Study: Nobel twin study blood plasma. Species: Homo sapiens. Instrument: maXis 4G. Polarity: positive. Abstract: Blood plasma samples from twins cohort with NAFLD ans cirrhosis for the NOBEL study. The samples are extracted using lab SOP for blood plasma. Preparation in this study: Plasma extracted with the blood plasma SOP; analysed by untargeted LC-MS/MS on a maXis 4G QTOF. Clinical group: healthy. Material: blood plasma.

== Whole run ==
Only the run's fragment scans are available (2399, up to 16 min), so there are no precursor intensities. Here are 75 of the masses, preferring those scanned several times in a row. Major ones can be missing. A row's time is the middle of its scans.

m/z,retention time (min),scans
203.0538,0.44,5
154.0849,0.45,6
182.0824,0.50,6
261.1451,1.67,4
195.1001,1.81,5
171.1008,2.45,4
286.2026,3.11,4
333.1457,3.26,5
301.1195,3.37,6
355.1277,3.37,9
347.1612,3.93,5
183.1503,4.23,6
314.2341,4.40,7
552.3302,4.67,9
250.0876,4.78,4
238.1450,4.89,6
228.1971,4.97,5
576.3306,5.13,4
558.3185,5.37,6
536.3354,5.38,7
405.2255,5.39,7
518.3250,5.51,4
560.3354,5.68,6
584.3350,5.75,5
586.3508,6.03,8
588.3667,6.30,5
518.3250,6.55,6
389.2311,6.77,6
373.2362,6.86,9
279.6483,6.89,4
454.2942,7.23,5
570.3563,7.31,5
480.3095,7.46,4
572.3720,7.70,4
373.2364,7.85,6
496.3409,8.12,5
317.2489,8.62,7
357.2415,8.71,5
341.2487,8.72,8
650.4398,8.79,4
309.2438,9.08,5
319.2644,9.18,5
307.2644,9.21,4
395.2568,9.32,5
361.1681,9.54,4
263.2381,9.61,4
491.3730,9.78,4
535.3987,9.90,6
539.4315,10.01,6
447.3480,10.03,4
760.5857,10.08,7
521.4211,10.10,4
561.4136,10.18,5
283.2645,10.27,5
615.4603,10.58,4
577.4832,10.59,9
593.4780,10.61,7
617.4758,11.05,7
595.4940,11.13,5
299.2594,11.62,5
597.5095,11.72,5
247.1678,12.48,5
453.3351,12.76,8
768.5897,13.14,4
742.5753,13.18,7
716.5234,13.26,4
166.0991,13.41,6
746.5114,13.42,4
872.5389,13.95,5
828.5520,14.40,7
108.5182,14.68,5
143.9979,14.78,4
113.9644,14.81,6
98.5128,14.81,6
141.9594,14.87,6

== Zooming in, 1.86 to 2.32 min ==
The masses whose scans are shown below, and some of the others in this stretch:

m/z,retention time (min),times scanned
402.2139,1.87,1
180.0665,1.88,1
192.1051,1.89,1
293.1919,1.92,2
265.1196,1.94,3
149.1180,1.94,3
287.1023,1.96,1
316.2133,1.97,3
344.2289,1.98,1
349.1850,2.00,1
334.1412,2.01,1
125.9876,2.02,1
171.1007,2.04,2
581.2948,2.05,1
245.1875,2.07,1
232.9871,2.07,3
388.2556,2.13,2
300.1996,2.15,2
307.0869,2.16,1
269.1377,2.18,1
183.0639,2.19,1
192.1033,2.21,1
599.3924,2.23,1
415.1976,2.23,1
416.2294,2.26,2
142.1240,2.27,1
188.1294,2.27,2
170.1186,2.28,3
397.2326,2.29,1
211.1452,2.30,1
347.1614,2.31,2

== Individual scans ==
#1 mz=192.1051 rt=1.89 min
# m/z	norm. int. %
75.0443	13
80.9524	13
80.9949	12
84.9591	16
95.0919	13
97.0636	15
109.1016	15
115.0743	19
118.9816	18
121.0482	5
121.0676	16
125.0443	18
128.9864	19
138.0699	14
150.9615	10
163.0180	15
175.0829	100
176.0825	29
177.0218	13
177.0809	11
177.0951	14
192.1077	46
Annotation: Ion formula C8H18NO2S+; adduct and structure open. This scan alone may not settle the call. Much of the strong signal is not assigned to this ion.

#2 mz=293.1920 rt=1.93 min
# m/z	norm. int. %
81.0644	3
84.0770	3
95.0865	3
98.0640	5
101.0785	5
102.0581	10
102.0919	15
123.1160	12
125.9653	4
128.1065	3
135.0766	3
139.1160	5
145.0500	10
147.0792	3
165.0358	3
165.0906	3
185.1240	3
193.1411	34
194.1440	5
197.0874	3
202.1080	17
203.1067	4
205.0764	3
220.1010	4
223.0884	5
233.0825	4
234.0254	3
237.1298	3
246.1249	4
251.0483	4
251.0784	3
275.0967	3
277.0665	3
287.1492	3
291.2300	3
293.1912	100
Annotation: Precursor loses C4H8 to 237.1298. Low-mass fragments fit 95.0865 C7H11+.

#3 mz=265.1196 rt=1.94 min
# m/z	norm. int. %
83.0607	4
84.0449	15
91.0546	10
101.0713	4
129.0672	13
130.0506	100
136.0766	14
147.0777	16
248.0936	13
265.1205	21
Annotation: Neutral formula C13H16N2O4 ([M+H]+); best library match Phenylacetylglutamine, SMILES N=C(O)CCC(N=C(O)Cc1ccccc1)C(=O)O. Class: Carboxylic acids and derivatives.
Peak formulas, by exact mass:
- 83.0607 C4H7N2+ (loss of C9H10O4)
- 84.0449 C4H6NO+ (loss of C9H11NO3)
- 91.0546 C7H7+ benzyl/tropylium
- 101.0713 C4H9N2O+ (loss of C9H8O3)
- 129.0672 C5H9N2O2+ (loss of C8H8O2)
- 130.0506 C5H8NO3+ (loss of C8H9NO)
- 136.0766 C8H10NO+ (loss of C5H7NO3)
- 147.0777 C5H11N2O3+ (loss of C8H6O)
- 248.0936 C13H14NO4+ (loss of NH3)
- 265.1205 C13H17N2O4+ (precursor)

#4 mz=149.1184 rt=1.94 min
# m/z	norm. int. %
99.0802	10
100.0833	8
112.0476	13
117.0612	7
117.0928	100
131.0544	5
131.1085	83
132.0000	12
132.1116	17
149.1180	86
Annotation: C7H17O3+; most likely C7H16O3 as [M+H]+. No structure assigned.
Peak formulas, by exact mass:
- 99.0802 C6H11O+
- 117.0928 C6H13O2+ (loss of CH4O)
- 131.1085 C7H15O2+ (loss of H2O)
- 149.1180 C7H17O3+ (precursor)

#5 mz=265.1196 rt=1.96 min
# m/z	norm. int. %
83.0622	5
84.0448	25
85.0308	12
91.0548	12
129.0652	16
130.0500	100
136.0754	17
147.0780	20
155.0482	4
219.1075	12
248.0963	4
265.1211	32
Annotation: Phenylacetylglutamine, NC(=O)CCC(NC(=O)Cc1ccccc1)C(=O)O; C13H16N2O4, [M+H]+. No standard was run. Likely class: Carboxylic acids and derivatives.
Chance of each structure for C13H16N2O4 [M+H]+:
- Phenylacetylglutamine, NC(=O)CCC(NC(=O)Cc1ccccc1)C(=O)O, p=0.92
- other, p=0.08
Peak formulas, by exact mass:
- 84.0448 C4H6NO+ (loss of C9H11NO3)
- 91.0548 C7H7+ benzyl/tropylium
- 130.0500 C5H8NO3+ (loss of C8H9NO)
- 136.0754 C8H10NO+ (loss of C5H7NO3)
- 147.0780 C5H11N2O3+ (loss of C8H6O)
- 265.1211 C13H17N2O4+ (precursor)

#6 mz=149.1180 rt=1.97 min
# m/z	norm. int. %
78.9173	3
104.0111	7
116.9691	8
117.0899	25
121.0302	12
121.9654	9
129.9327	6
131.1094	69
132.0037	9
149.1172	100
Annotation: Tentative composition C7H17O3+.

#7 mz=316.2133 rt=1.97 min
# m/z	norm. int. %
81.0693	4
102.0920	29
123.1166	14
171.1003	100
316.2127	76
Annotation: Tentative composition C16H30NO5+. This scan alone may not settle the call.

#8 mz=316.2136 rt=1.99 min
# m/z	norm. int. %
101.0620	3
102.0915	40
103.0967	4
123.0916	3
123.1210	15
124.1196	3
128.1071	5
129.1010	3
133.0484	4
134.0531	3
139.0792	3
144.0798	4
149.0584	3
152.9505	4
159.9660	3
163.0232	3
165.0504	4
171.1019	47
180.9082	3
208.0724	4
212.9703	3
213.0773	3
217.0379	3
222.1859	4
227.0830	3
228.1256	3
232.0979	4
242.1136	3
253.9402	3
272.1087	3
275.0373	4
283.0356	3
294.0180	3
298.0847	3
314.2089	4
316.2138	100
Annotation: C16H30NO5+; most likely C16H29NO5 as [M+H]+. No structure assigned. This scan alone may not settle the call.
Chance of each structure for C16H29NO5 [M+H]+:
- COC(=O)CCC(=O)OCCN1C(C)(C)CC(O)CC1(C)C, p=0.28
- other, p=0.72
Peak formulas, by exact mass:
- 102.0915 C5H12NO+
- 128.1071 C7H14NO+ (loss of C9H16O4)
- 171.1019 C9H15O3+ (loss of C7H15NO2)
- 222.1859 C14H24NO+ (loss of C2H6O4)
- 228.1256 C11H18NO4+ (loss of C5H12O)
- 316.2138 C16H30NO5+ (precursor)

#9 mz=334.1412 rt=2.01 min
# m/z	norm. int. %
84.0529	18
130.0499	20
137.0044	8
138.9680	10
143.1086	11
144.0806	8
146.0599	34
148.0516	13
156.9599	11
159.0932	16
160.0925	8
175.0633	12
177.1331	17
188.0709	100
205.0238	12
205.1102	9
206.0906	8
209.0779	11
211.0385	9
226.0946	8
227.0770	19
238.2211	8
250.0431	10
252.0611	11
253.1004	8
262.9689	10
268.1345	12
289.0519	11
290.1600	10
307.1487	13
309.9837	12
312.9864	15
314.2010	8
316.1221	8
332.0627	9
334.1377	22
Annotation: [M+H]+ of C16H19N3O5; a weak lead is Golotimod, NC(CCC(=O)NC(Cc1c[nH]c2ccccc12)C(=O)O)C(=O)O or something close to it.
Chance of each structure for C16H19N3O5 [M+H]+:
- Golotimod, NC(CCC(=O)NC(Cc1c[nH]c2ccccc12)C(=O)O)C(=O)O, p=0.10
- other, p=0.90
Peak formulas, by exact mass:
- 130.0499 C5H8NO3+
- 143.1086 C8H15O2+ (loss of C8H5N3O3)
- 144.0806 C10H10N+ (loss of C6H10N2O5)
- 146.0599 C9H8NO+ (loss of C7H12N2O4)
- 148.0516 C7H6N3O+ (loss of C9H14O4)
- 159.0932 C10H11N2+ (loss of C6H9NO5)
- 175.0633 C10H9NO2+•
- 188.0709 C11H10NO2+ (loss of C5H10N2O3)
- 252.0611 C10H10N3O5+ (loss of C6H10)
- 253.1004 C15H13N2O2+
- 334.1377 C16H20N3O5+ (precursor)

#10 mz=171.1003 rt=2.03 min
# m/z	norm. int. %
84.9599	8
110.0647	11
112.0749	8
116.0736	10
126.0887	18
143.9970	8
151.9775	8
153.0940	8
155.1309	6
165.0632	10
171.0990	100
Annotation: Tentative composition C7H16NaO3+. This ion alone may not settle the call.

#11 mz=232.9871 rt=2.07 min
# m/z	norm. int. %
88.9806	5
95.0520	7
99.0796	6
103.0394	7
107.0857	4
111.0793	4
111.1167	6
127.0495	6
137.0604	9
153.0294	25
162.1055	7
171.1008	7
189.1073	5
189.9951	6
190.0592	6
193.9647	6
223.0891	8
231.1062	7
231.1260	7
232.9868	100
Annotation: Precursor loses SO3 to 153.0294.

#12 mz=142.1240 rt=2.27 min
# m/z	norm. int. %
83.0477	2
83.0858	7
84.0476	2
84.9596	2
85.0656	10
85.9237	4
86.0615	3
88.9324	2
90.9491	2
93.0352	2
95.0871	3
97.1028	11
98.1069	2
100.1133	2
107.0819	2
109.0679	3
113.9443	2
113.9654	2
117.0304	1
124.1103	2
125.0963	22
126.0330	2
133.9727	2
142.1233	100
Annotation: Tentative composition C8H16NO+.
Peak formulas, by exact mass:
- 83.0858 C6H11+ (loss of C2H5NO)
- 85.0656 C5H9O+ (loss of C3H7N)
- 86.0615 C4H8NO+ (loss of C4H8)
- 95.0871 C7H11+ (loss of CH5NO)
- 97.1028 C7H13+ (loss of CH3NO)
- 100.1133 C6H14N+ (loss of C2H2O)
- 125.0963 C8H13O+ (loss of NH3)
- 142.1233 C8H16NO+ (precursor)

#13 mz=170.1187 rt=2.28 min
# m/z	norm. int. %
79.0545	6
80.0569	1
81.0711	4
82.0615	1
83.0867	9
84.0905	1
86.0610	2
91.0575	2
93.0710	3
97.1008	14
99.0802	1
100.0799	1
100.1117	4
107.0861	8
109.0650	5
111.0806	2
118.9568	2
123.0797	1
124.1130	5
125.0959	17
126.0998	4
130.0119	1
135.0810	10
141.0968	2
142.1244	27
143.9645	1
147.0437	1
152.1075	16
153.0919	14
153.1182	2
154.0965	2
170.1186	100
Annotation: Ion formula C9H16NO2+; adduct and structure open.
Peak formulas, by exact mass:
- 79.0545 C6H7+ (loss of C3H9NO2)
- 81.0711 C6H9+ (loss of C3H7NO2)
- 83.0867 C6H11+ (loss of C3H5NO2)
- 86.0610 C4H8NO+ (loss of C5H8O)
- 93.0710 C7H9+ (loss of C2H7NO2)
- 97.1008 C7H13+ (loss of C2H3NO2)
- 99.0802 C6H11O+ (loss of C3H5NO)
- 100.1117 C6H14N+ (loss of C3H2O2)
- 107.0861 C8H11+ (loss of CH5NO2)
- 109.0650 C7H9O+ (loss of C2H7NO)
- 111.0806 C7H11O+ (loss of C2H5NO)
- 124.1130 C8H14N+ (loss of CH2O2)
- 125.0959 C8H13O+ (loss of CH3NO)
- 135.0810 C9H11O+ (loss of H2O + NH3)
- 142.1244 C8H16NO+ (loss of CO)
- 152.1075 C9H14NO+ (loss of H2O)
- 153.0919 C9H13O2+ (loss of NH3)
- 170.1186 C9H16NO2+ (precursor)

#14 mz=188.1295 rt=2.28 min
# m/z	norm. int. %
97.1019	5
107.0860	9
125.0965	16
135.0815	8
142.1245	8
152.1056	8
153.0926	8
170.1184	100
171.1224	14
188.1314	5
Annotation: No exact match. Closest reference: Azelaic acid, O=C(O)CCCCCCCC(=O)O ([M+H]+ 189.1121), shifted by -0.9840 (+HN -O). (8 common, 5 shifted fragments) That gives C9H17NO3 ([M+H]+). Likely change: O replaced by NH (such as acid to amide). The scaffold is a hypothesis.
Peak formulas, by exact mass:
- 97.1019 C7H13+ (loss of C2H5NO3)
- 107.0860 C8H11+
- 125.0965 C8H13O+ (loss of CH5NO2)
- 135.0815 C9H11O+ (loss of 2 H2O + NH3)
- 142.1245 C8H16NO+ (loss of CH2O2)
- 153.0926 C9H13O2+ (loss of H2O + NH3)
- 170.1184 C9H16NO2+ (loss of H2O)
- 188.1314 C9H18NO3+ (precursor)

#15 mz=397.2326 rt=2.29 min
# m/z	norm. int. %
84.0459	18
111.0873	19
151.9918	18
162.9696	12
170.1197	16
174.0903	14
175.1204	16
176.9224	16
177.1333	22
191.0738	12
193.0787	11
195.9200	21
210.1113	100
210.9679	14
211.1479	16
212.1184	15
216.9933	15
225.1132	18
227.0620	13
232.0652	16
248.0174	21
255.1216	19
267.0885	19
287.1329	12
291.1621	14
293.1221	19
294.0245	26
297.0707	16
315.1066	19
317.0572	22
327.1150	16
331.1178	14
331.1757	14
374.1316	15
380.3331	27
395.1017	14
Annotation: Comes out with scan 14, and together they fit one molecule, C9H17NO3, as [M+H]+ there and [2M+Na]+ here. So this ion is probably C18H34N2NaO6+.

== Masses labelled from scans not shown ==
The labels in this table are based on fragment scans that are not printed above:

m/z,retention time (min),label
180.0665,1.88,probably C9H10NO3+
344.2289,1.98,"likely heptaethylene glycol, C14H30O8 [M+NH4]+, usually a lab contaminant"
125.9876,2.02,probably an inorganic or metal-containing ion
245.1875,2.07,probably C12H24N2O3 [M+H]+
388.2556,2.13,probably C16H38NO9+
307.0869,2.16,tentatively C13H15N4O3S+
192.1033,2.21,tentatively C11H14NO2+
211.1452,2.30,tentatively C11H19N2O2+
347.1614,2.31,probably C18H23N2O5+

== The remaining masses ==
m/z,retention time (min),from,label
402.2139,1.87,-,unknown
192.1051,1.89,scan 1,probably C8H18NO2S+ (the spectrum may be mixed)
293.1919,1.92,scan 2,unknown
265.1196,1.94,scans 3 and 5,"putatively Phenylacetylglutamine, C13H16N2O4 [M+H]+"
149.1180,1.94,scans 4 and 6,probably C7H16O3 [M+H]+
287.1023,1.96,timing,probably [M+Na]+ of the molecule that gives 265.1196 (putatively Phenylacetylglutamine)
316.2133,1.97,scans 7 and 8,probably C16H29NO5 [M+H]+
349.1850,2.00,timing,"probably [M+Na]+ of the molecule that gives 344.2289 (likely heptaethylene glycol), usually a lab contaminant"
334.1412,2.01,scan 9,"tentatively Golotimod or an isomer, C16H19N3O5 [M+H]+"
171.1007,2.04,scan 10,tentatively C7H16NaO3+
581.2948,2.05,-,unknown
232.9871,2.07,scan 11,unknown
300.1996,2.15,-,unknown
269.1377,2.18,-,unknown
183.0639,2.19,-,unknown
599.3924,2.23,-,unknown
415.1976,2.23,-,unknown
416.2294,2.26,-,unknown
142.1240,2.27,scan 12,tentatively C8H16NO+
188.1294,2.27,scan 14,probably C9H17NO3 [M+H]+
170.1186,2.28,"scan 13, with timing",probably [M+H-H2O]+ of the molecule that gives 188.1294 (C9H17NO3)
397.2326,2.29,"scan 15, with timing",probably [2M+Na]+ of the molecule that gives 188.1294 (C9H17NO3)

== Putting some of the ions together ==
- At 1.94 min, 2 masses probably come from one molecule, putatively Phenylacetylglutamine (C13H16N2O4): 265.1196 [M+H]+ and 287.1023 [M+Na]+.
- At 1.98 min, 2 masses probably come from one molecule, likely heptaethylene glycol (C14H30O8), usually a lab contaminant: 344.2289 [M+NH4]+ and 349.1850 [M+Na]+.
- At 2.27 min, 3 masses probably come from one molecule, C9H17NO3: 188.1294 [M+H]+, 170.1186 [M+H-H2O]+ and 397.2326 [2M+Na]+.